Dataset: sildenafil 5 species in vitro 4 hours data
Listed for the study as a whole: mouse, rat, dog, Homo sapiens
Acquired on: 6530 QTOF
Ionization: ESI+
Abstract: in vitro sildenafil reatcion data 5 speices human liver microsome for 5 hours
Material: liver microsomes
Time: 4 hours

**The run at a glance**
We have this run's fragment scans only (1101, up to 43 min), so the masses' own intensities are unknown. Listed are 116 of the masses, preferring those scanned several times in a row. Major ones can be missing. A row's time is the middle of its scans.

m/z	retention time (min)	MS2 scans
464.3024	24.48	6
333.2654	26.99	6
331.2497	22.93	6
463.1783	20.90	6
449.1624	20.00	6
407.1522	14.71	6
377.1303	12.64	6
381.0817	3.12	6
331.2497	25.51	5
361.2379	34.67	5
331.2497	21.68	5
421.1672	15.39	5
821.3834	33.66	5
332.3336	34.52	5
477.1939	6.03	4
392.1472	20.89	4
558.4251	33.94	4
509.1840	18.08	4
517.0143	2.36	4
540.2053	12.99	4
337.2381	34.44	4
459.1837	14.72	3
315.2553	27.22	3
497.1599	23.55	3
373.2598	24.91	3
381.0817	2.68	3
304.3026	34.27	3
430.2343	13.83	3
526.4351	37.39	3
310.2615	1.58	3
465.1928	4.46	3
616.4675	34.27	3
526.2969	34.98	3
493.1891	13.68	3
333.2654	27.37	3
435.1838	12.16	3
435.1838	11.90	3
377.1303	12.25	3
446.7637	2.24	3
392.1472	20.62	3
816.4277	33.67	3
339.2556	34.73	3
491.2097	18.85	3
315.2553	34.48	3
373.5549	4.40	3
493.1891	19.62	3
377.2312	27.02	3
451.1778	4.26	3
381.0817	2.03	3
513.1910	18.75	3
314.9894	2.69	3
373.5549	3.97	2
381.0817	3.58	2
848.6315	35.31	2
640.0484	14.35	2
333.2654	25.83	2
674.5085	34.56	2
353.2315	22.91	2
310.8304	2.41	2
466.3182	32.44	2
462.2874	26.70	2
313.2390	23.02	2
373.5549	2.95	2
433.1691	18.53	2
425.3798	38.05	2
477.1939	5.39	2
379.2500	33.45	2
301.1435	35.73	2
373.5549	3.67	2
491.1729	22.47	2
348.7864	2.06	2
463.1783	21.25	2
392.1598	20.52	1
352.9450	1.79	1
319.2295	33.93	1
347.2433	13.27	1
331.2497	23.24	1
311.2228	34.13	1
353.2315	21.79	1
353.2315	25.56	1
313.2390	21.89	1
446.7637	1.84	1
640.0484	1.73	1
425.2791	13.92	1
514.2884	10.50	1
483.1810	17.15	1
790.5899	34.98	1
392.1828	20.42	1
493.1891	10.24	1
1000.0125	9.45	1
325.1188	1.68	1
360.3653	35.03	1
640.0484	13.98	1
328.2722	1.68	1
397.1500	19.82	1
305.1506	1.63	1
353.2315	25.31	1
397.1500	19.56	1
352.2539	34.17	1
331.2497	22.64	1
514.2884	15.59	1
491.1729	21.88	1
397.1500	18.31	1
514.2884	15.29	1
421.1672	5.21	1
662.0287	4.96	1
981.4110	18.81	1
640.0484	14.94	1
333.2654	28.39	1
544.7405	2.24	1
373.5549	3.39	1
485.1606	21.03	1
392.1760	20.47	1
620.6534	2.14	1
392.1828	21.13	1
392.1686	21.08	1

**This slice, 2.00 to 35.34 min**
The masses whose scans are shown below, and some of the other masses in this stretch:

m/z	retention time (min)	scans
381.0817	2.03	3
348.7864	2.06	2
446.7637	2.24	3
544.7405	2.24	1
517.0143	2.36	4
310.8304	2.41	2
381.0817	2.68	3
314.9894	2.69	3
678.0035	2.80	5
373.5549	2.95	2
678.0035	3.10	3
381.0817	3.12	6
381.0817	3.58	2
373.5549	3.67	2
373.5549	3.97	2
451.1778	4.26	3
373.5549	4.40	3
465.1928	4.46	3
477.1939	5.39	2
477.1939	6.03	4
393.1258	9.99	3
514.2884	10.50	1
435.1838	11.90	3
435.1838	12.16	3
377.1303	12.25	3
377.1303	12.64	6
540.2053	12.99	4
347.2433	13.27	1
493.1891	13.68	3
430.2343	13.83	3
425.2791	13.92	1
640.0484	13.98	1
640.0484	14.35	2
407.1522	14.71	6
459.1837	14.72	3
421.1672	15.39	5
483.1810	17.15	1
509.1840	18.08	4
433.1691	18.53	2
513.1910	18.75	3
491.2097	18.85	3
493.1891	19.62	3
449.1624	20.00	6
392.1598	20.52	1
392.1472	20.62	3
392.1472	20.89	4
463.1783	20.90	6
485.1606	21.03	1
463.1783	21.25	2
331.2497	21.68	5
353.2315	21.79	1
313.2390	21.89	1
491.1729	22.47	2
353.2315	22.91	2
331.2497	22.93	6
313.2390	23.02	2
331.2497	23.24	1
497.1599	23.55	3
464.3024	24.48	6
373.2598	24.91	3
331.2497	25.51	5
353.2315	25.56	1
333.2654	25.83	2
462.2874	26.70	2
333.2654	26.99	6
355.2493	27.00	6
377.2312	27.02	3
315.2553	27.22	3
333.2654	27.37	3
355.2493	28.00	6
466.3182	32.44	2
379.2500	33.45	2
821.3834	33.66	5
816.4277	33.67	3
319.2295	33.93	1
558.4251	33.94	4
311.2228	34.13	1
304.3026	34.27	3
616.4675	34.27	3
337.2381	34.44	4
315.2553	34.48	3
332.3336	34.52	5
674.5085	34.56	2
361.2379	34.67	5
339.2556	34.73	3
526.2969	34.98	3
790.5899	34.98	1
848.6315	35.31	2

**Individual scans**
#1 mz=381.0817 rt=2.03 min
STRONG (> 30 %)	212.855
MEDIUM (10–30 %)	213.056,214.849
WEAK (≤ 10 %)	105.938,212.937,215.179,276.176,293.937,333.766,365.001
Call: Reads as inorganic or metal-containing ion. (p = 0.65)

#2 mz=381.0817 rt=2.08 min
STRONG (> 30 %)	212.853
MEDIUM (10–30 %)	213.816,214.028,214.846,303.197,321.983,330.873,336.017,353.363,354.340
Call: Reads as inorganic or metal-containing ion. This scan alone may not settle the call. (p = 0.72)

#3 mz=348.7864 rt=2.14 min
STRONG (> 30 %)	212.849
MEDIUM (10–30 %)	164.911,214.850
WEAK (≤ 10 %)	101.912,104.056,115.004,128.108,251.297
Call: Reads as inorganic or metal-containing ion. (p = 0.65)

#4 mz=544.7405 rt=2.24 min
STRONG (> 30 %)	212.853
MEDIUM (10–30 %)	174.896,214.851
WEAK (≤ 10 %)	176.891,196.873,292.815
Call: Reads as inorganic or metal-containing ion. (p = 0.80)

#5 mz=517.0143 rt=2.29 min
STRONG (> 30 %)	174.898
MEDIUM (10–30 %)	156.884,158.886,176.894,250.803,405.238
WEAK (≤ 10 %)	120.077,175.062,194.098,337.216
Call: Reads as inorganic or metal-containing ion. (p = 0.65)

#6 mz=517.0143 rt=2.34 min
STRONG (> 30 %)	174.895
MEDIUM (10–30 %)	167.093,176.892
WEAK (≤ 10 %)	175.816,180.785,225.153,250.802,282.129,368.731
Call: Reads as inorganic or metal-containing ion. (p = 0.65)

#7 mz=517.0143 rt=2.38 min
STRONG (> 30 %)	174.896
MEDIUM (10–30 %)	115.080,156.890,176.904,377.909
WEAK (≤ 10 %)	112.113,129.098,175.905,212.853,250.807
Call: Reads as inorganic or metal-containing ion. (p = 0.65)

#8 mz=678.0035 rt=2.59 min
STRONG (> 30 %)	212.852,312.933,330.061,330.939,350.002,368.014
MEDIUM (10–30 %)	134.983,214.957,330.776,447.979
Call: Reads as inorganic or metal-containing ion. (p = 0.65)

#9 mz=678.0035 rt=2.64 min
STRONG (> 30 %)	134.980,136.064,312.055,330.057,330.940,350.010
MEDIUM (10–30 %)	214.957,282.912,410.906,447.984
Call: Reads as inorganic or metal-containing ion. (p = 0.65)

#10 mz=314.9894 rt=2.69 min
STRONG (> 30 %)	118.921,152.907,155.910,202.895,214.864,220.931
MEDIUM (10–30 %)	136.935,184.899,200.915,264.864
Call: Reads as inorganic or metal-containing ion. (p = 0.65)

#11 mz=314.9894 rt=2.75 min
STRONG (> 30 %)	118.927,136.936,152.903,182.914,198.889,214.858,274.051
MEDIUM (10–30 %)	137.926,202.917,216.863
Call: Reads as inorganic or metal-containing ion. (p = 0.65)

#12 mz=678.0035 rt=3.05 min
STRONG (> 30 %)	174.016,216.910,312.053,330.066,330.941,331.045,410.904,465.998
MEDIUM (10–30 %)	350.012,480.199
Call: Best ion formula, uncertain: C15H24KN5O17P3+. (p = 0.57).
Peaks:
  465.998 C13H15N3O10P3+
  216.910 C3H2KNO4P2+•
  174.016 C4H4N3O5+

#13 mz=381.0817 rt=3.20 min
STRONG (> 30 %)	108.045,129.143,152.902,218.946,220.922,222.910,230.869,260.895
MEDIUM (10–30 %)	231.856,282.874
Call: Reads as inorganic or metal-containing ion. (p = 0.65)

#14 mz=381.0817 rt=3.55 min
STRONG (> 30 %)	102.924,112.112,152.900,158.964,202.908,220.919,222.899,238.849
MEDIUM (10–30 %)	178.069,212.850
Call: Reads as inorganic or metal-containing ion. (p = 0.65)

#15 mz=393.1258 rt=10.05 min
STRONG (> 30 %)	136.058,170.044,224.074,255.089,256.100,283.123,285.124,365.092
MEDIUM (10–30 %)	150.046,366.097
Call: [M+H]+ of C17H20N4O5S; best candidate, uncertain: CCCc1nc(C)c2c(=O)[nH]c(-c3cc(S(=O)(=O)O)ccc3OCC)nn12. (p = 0.69).
Peaks:
  365.092 C15H17N4O5S+ (C2H4 lost)
  285.124 C16H17N2O3+
  256.100 C12H18NO3S+
  255.089 C13H11N4O2+
  224.074 C9H12N4OS+•
  170.044 C5H6N4O3+•
Structure candidates for C17H20N4O5S [M+H]+, most likely first:
  CCCc1nc(C)c2c(=O)[nH]c(-c3cc(S(=O)(=O)O)ccc3OCC)nn12, p=0.69
  none of these, p=0.31

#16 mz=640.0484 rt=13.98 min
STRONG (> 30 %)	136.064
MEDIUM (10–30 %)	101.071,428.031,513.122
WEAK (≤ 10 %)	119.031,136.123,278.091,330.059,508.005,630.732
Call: [M+H]+ of C15H24N5O17P3; a weak lead is Nc1ncnc2c1ncn2C1OC(COP(=O)(O)OP(=O)(O)OCC(O)C(O)C(O)C=O)C(O)C1OP(=O)(O)O or something close to it. (p = 0.52). Class: Purine nucleotides.
Peaks:
  508.005 C10H17N5O13P3+
  101.071 C4H9N2O+
Structure candidates for C15H24N5O17P3 [M+H]+, most likely first:
  Nc1ncnc2c1ncn2C1OC(COP(=O)(O)OP(=O)(O)OCC(O)C(O)C(O)C=O)C(O)C1OP(=O)(O)O, p=0.06
  Nc1ncnc2c1ncn2C1OC(COP(=O)(O)OP(=O)(O)OCC2OC(O)C(O)C2O)C(O)C1OP(=O)(O)O, p=0.05
  ADP-ribose 2'-phosphate, Nc1ncnc2c1ncn2C1OC(COP(=O)(O)OP(=O)(O)OC2OC(CO)C(O)C2O)C(O)C1OP(=O)(O)O, p=0.03
  none of these, p=0.86

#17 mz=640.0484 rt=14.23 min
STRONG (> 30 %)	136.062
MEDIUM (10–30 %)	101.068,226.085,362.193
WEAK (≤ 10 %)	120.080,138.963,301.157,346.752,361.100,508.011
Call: Best ion formula, uncertain: C15H25N5O17P3+. (p = 0.57). Class: Purine nucleotides.
Peaks:
  226.085 C7H17NO5P+
  120.080 C8H10N+
Structure candidates for C15H24N5O17P3 [M+H]+, most likely first:
  ADP-ribose 1''-phosphate, Nc1ncnc2c1ncn2C1OC(COP(=O)(O)OP(=O)(O)OCC2OC(OP(=O)(O)O)C(O)C2O)C(O)C1O, p=0.10
  ADP-ribose 2'-phosphate, Nc1ncnc2c1ncn2C1OC(COP(=O)(O)OP(=O)(O)OC2OC(CO)C(O)C2O)C(O)C1OP(=O)(O)O, p=0.06
  Nc1ncnc2c1ncn2C1OC(COP(=O)(O)OP(=O)(O)OCC2OC(O)C(O)C2O)C(O)C1OP(=O)(O)O, p=0.03
  none of these, p=0.81

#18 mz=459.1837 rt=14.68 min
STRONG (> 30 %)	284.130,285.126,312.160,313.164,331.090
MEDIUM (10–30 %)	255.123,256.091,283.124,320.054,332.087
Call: Best ion formula, uncertain: C21H27N6O4S+. (p = 0.57).
Peaks:
  332.087 C19H14N3OS+
  331.090 C18H13N5S+•
  284.130 C17H18NO3+
  256.091 C14H14N3S+
  255.123 C6H19N6O3S+
Structure candidates for C21H26N6O4S [M+H]+, most likely first:
  CCCc1nc(C)c2c(=O)[nH]c(-c3cc(S(=O)(=O)N4C=CNCC4)ccc3OCC)nn12 (in silico), p=0.21
  none of these, p=0.79

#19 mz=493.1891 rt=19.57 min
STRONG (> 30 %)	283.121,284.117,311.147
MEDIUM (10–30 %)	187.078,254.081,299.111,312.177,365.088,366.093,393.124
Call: Likely formula C21H28N6O6S ([M+H]+, ion C21H29N6O6S+). This scan alone may not settle the call. (p = 0.82).
Peaks:
  393.124 C17H21N4O5S+
  366.093 C19H16N3O3S+
  284.117 C10H22NO6S+
  254.081 C7H16N3O5S+

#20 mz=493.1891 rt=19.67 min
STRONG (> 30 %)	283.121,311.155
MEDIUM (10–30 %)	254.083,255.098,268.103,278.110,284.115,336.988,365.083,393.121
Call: Likely formula C21H28N6O6S ([M+H]+, ion C21H29N6O6S+). This scan alone may not settle the call. (p = 0.84).
Peaks:
  365.083 C19H15N3O3S+•
  311.155 C14H23N4O2S+
  284.115 C14H14N5O2+
  278.110 C8H16N5O6+
  255.098 C9H13N5O4+•

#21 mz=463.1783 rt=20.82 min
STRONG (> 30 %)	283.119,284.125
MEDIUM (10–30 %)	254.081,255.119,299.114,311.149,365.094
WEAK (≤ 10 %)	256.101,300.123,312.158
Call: Best ion formula, uncertain: C20H27N6O5S+. This scan alone may not settle the call. (p = 0.68).
Peaks:
  311.149 C14H21N3O5+•
  256.101 C12H18NO3S+
Structure candidates for C20H26N6O5S [M+H]+, most likely first:
  CCCc1nc(C)c2c(=O)[nH]c(-c3cc(S(=O)(=O)NCCNC=O)ccc3OCC)nn12 (in silico), p=0.12
  none of these, p=0.88

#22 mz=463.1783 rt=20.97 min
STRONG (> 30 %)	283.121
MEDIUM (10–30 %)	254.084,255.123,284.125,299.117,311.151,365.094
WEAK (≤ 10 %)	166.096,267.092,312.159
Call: Best ion formula, uncertain: C20H27N6O5S+. This scan alone may not settle the call. (p = 0.68).
Peaks:
  365.094 C18H15N5O2S+•
  255.123 C11H17N3O4+•
Structure candidates for C20H26N6O5S [M+H]+, most likely first:
  CCCc1nc(C)c2c(=O)[nH]c(-c3cc(S(=O)(=O)NCCNC=O)ccc3OCC)nn12 (in silico), p=0.12
  none of these, p=0.88

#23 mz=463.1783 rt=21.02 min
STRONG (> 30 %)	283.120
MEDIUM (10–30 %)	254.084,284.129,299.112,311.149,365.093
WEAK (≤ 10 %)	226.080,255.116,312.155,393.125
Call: Best ion formula, uncertain: C20H27N6O5S+. This scan alone may not settle the call. (p = 0.69).
Peaks:
  393.125 C17H21N4O5S+ (C3H6N2 lost)
  365.093 C15H17N4O5S+ (C5H10N2 lost)
  311.149 C14H21N3O5+•
Structure candidates for C20H26N6O5S [M+H]+, most likely first:
  CCCc1nc(C)c2c(=O)[nH]c(-c3cc(S(=O)(=O)NCCNC=O)ccc3OCC)nn12 (in silico), p=0.12
  none of these, p=0.88

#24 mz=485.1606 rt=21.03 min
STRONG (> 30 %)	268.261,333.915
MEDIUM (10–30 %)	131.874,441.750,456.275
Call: Best ion formula, uncertain: C20H26N6NaO5S+. Another ion of the same compound would help confirm this. Some main peaks are unassigned, so the spectrum may be mixed.

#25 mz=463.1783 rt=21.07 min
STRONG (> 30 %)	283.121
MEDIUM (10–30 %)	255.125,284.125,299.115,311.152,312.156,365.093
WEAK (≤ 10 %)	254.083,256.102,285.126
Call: Best ion formula, uncertain: C20H27N6O5S+. This scan alone may not settle the call. (p = 0.56).
Peaks:
  365.093 C15H17N4O5S+ (C5H10N2 lost)
  312.156 C14H22N3O5+
  256.102 C12H18NO3S+
  254.083 C15H12NO3+
Structure candidates for C20H26N6O5S [M+H]+, most likely first:
  CCCc1nc(C)c2c(=O)[nH]c(-c3cc(S(=O)(=O)NCCNC=O)ccc3OCC)nn12 (in silico), p=0.11
  none of these, p=0.89

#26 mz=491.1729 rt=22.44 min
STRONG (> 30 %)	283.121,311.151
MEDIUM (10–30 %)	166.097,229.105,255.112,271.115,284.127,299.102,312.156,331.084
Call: Best ion formula, uncertain: C21H27N6O6S+. This scan alone may not settle the call. (p = 0.73).
Peaks:
  166.097 C6H10N6+•

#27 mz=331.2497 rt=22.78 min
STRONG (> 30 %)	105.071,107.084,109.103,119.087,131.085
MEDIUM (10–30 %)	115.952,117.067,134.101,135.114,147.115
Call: Best ion formula, uncertain: C18H35O5+. Another ion of the same compound would help confirm this.

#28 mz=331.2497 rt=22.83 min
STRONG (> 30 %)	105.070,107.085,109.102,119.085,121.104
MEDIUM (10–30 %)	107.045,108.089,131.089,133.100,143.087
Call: Best ion formula, uncertain: C18H35O5+. Another ion of the same compound would help confirm this.

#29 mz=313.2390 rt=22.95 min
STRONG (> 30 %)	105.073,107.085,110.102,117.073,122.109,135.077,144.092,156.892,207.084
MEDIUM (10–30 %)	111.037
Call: Best ion formula, uncertain: C18H33O4+. This scan alone may not settle the call. Some main peaks are unassigned, so the spectrum may be mixed.

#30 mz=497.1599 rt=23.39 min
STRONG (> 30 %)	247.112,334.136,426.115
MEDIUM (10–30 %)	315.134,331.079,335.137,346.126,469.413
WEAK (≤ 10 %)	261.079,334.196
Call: Best ion formula, uncertain: C21H26N6NaO5S+. Another ion of the same compound would help confirm this. (p = 0.54).
Peaks:
  334.136 C18H21N3NaS+
  331.079 C19H13N3OS+•

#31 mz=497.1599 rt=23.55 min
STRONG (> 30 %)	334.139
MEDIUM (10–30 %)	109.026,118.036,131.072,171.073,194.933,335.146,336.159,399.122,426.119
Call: [M+Na]+ of C21H26N6O5S; best candidate, uncertain: CCCc1nc(C)c2c(=O)[nH]c(-c3cc(S(=O)(=O)N4CCNC(=O)C4)ccc3OCC)nn12. Another ion of the same compound would help confirm this. (p = 0.57).
Peaks:
  399.122 C16H20N6NaO3S+ (C5H6O2 lost)

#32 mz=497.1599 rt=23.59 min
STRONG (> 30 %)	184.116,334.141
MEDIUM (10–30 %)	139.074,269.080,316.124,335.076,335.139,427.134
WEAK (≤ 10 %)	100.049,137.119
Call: [M+Na]+ of C21H26N6O5S; best candidate, uncertain: CCCc1nc(C)c2c(=O)[nH]c(-c3cc(S(=O)(=O)N4CCNC(=O)C4)ccc3OCC)nn12. Another ion of the same compound would help confirm this. (p = 0.56).
Peaks:
  334.141 C16H20N3O5+
  316.124 C15H18N5OS+
  184.116 C10H18NS+

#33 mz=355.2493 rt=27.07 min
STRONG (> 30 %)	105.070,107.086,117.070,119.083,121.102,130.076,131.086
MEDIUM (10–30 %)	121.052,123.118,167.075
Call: The ion is C20H35O5+. (p = 0.93).
Peaks:
  131.086 C10H11+
  123.118 C9H15+
  121.102 C9H13+
  117.070 C9H9+
  107.086 C8H11+
  105.070 C8H9+

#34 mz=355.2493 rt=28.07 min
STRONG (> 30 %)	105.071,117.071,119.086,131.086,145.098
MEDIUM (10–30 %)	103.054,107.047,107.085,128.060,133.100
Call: The ion is C20H35O5+. (p = 0.95).
Peaks:
  131.086 C10H11+
  119.086 C9H11+
  117.071 C9H9+
  107.085 C8H11+
  105.071 C8H9+
  103.054 C8H7+

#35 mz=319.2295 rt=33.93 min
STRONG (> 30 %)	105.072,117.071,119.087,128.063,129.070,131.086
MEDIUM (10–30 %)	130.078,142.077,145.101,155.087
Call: The ion is C20H31O3+. (p = 1.00).
Peaks:
  155.087 C12H11+
  145.101 C11H13+
  131.086 C10H11+
  130.078 C10H10+•
  129.070 C10H9+
  128.063 C10H8+•
  117.071 C9H9+

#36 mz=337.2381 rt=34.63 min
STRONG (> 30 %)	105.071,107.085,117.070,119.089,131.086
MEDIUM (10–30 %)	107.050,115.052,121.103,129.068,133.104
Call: The ion is C20H33O4+. (p = 0.99).
Peaks:
  131.086 C10H11+
  121.103 C9H13+
  117.070 C9H9+
  107.050 C7H7O+
  105.071 C8H9+

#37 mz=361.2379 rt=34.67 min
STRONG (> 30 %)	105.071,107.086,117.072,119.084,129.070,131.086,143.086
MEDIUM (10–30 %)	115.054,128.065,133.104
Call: The ion is C22H33O4+. (p = 0.95).
Peaks:
  143.086 C11H11+
  131.086 C10H11+
  129.070 C10H9+
  115.054 C9H7+
  107.086 C8H11+
  105.071 C8H9+

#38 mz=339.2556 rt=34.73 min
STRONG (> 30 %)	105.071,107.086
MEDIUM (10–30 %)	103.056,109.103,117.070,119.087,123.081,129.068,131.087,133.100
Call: Likely formula C20H34O4 ([M+H]+, ion C20H35O4+). (p = 0.82).
Peaks:
  131.087 C10H11+
  123.081 C8H11O+
  117.070 C9H9+
  107.086 C8H11+
  105.071 C8H9+

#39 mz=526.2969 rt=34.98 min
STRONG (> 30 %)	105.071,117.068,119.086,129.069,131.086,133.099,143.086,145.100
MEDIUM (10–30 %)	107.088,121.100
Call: The ion is C27H45NO7P+. (p = 0.97). Class: Glycerophospholipids.
Peaks:
  143.086 C11H11+
  131.086 C10H11+
  119.086 C9H11+
  105.071 C8H9+

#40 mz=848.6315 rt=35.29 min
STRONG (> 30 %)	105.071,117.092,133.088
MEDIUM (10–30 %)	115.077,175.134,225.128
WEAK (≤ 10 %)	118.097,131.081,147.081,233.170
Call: The ion is C42H90NO15+. (p = 0.96). Class: Organooxygen compounds.
Peaks:
  225.128 C16H17O+
  175.134 C9H19O3+
  147.081 C10H11O+
  117.092 C6H13O2+

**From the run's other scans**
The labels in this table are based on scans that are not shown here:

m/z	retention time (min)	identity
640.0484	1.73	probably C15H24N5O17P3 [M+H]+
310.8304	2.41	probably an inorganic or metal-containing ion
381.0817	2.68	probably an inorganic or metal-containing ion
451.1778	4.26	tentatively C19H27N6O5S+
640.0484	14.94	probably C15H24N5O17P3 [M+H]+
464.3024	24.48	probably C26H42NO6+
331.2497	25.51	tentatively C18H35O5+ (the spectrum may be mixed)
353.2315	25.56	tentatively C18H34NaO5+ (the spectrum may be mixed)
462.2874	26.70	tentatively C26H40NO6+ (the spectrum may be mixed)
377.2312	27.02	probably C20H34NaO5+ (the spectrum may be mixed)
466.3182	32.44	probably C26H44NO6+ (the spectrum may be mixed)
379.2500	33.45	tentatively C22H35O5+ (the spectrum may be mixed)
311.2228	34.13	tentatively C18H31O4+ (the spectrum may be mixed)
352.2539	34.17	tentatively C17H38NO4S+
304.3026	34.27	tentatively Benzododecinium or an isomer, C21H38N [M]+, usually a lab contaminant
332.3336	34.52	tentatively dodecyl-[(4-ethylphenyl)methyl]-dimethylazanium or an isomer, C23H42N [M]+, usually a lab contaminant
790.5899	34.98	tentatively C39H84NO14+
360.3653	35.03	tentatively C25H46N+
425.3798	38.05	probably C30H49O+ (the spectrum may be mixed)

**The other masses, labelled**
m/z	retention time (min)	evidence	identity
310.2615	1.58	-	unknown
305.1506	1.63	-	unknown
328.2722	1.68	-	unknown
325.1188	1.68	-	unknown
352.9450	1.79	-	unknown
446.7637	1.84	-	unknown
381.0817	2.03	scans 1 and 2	probably an inorganic or metal-containing ion
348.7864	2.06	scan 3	probably an inorganic or metal-containing ion
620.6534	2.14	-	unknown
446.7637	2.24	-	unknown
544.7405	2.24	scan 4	probably an inorganic or metal-containing ion
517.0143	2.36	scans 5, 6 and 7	probably an inorganic or metal-containing ion
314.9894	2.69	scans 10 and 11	probably an inorganic or metal-containing ion
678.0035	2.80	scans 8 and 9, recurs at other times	probably an inorganic or metal-containing ion (perhaps background, or a peak's tail)
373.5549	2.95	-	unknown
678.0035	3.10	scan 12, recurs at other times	tentatively C15H24KN5O17P3+ (perhaps background, or a peak's tail)
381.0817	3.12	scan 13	probably an inorganic or metal-containing ion
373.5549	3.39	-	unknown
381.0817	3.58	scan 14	probably an inorganic or metal-containing ion
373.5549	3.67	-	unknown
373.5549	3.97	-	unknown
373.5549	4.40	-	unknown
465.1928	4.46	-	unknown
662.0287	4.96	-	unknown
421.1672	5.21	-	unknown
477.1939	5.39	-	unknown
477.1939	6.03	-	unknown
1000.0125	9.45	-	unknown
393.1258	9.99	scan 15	tentatively CCCc1nc(C)c2c(=O)[nH]c(-c3cc(S(=O)(=O)O)ccc3OCC)nn12, C17H20N4O5S [M+H]+
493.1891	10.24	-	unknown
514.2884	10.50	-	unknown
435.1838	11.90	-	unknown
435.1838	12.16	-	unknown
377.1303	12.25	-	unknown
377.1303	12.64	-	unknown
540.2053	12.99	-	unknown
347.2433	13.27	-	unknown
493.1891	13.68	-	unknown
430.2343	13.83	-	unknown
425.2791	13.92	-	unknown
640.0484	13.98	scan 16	tentatively Nc1ncnc2c1ncn2C1OC(COP(=O)(O)OP(=O)(O)OCC(O)C(O)C(O)C=O)C(O)C1OP(=O)(O)O or an isomer, C15H24N5O17P3 [M+H]+
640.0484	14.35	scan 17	tentatively C15H25N5O17P3+
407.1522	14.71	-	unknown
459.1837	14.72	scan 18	tentatively C21H27N6O4S+
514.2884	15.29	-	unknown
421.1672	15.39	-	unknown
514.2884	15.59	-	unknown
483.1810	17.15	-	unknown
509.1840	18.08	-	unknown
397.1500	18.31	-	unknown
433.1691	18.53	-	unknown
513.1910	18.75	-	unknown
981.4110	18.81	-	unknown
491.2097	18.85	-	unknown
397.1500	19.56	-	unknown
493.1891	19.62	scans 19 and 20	probably C21H28N6O6S [M+H]+
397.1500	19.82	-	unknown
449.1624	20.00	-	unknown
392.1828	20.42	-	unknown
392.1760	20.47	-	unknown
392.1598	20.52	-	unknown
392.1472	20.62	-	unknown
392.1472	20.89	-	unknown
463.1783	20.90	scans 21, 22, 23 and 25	tentatively C20H27N6O5S+
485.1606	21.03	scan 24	tentatively C20H26N6NaO5S+ (the spectrum may be mixed)
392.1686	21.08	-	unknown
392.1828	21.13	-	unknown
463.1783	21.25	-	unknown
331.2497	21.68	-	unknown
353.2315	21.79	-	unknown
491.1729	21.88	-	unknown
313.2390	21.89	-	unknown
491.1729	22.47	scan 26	tentatively C21H27N6O6S+
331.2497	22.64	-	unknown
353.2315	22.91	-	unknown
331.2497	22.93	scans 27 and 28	tentatively C18H35O5+
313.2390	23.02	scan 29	tentatively C18H33O4+ (the spectrum may be mixed)
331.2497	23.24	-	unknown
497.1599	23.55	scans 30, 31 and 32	tentatively CCCc1nc(C)c2c(=O)[nH]c(-c3cc(S(=O)(=O)N4CCNC(=O)C4)ccc3OCC)nn12, C21H26N6O5S [M+Na]+
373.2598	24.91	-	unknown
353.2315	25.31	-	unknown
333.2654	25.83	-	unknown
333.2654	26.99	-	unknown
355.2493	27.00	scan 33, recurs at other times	C20H35O5+ (perhaps background, or a peak's tail)
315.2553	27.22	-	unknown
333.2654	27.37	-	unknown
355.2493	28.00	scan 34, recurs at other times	C20H35O5+ (perhaps background, or a peak's tail)
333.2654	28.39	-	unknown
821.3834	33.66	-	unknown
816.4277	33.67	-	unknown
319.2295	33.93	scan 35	C20H31O3+
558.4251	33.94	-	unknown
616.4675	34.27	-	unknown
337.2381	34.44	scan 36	C20H33O4+
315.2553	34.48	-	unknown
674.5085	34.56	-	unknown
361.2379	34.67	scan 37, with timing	C22H33O4+, though it may just be [M+Na]+ of the molecule that gives 339.2556 (C20H34O4)
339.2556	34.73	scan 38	probably C20H34O4 [M+H]+
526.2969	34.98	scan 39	C27H45NO7P+
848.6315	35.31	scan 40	C42H90NO15+
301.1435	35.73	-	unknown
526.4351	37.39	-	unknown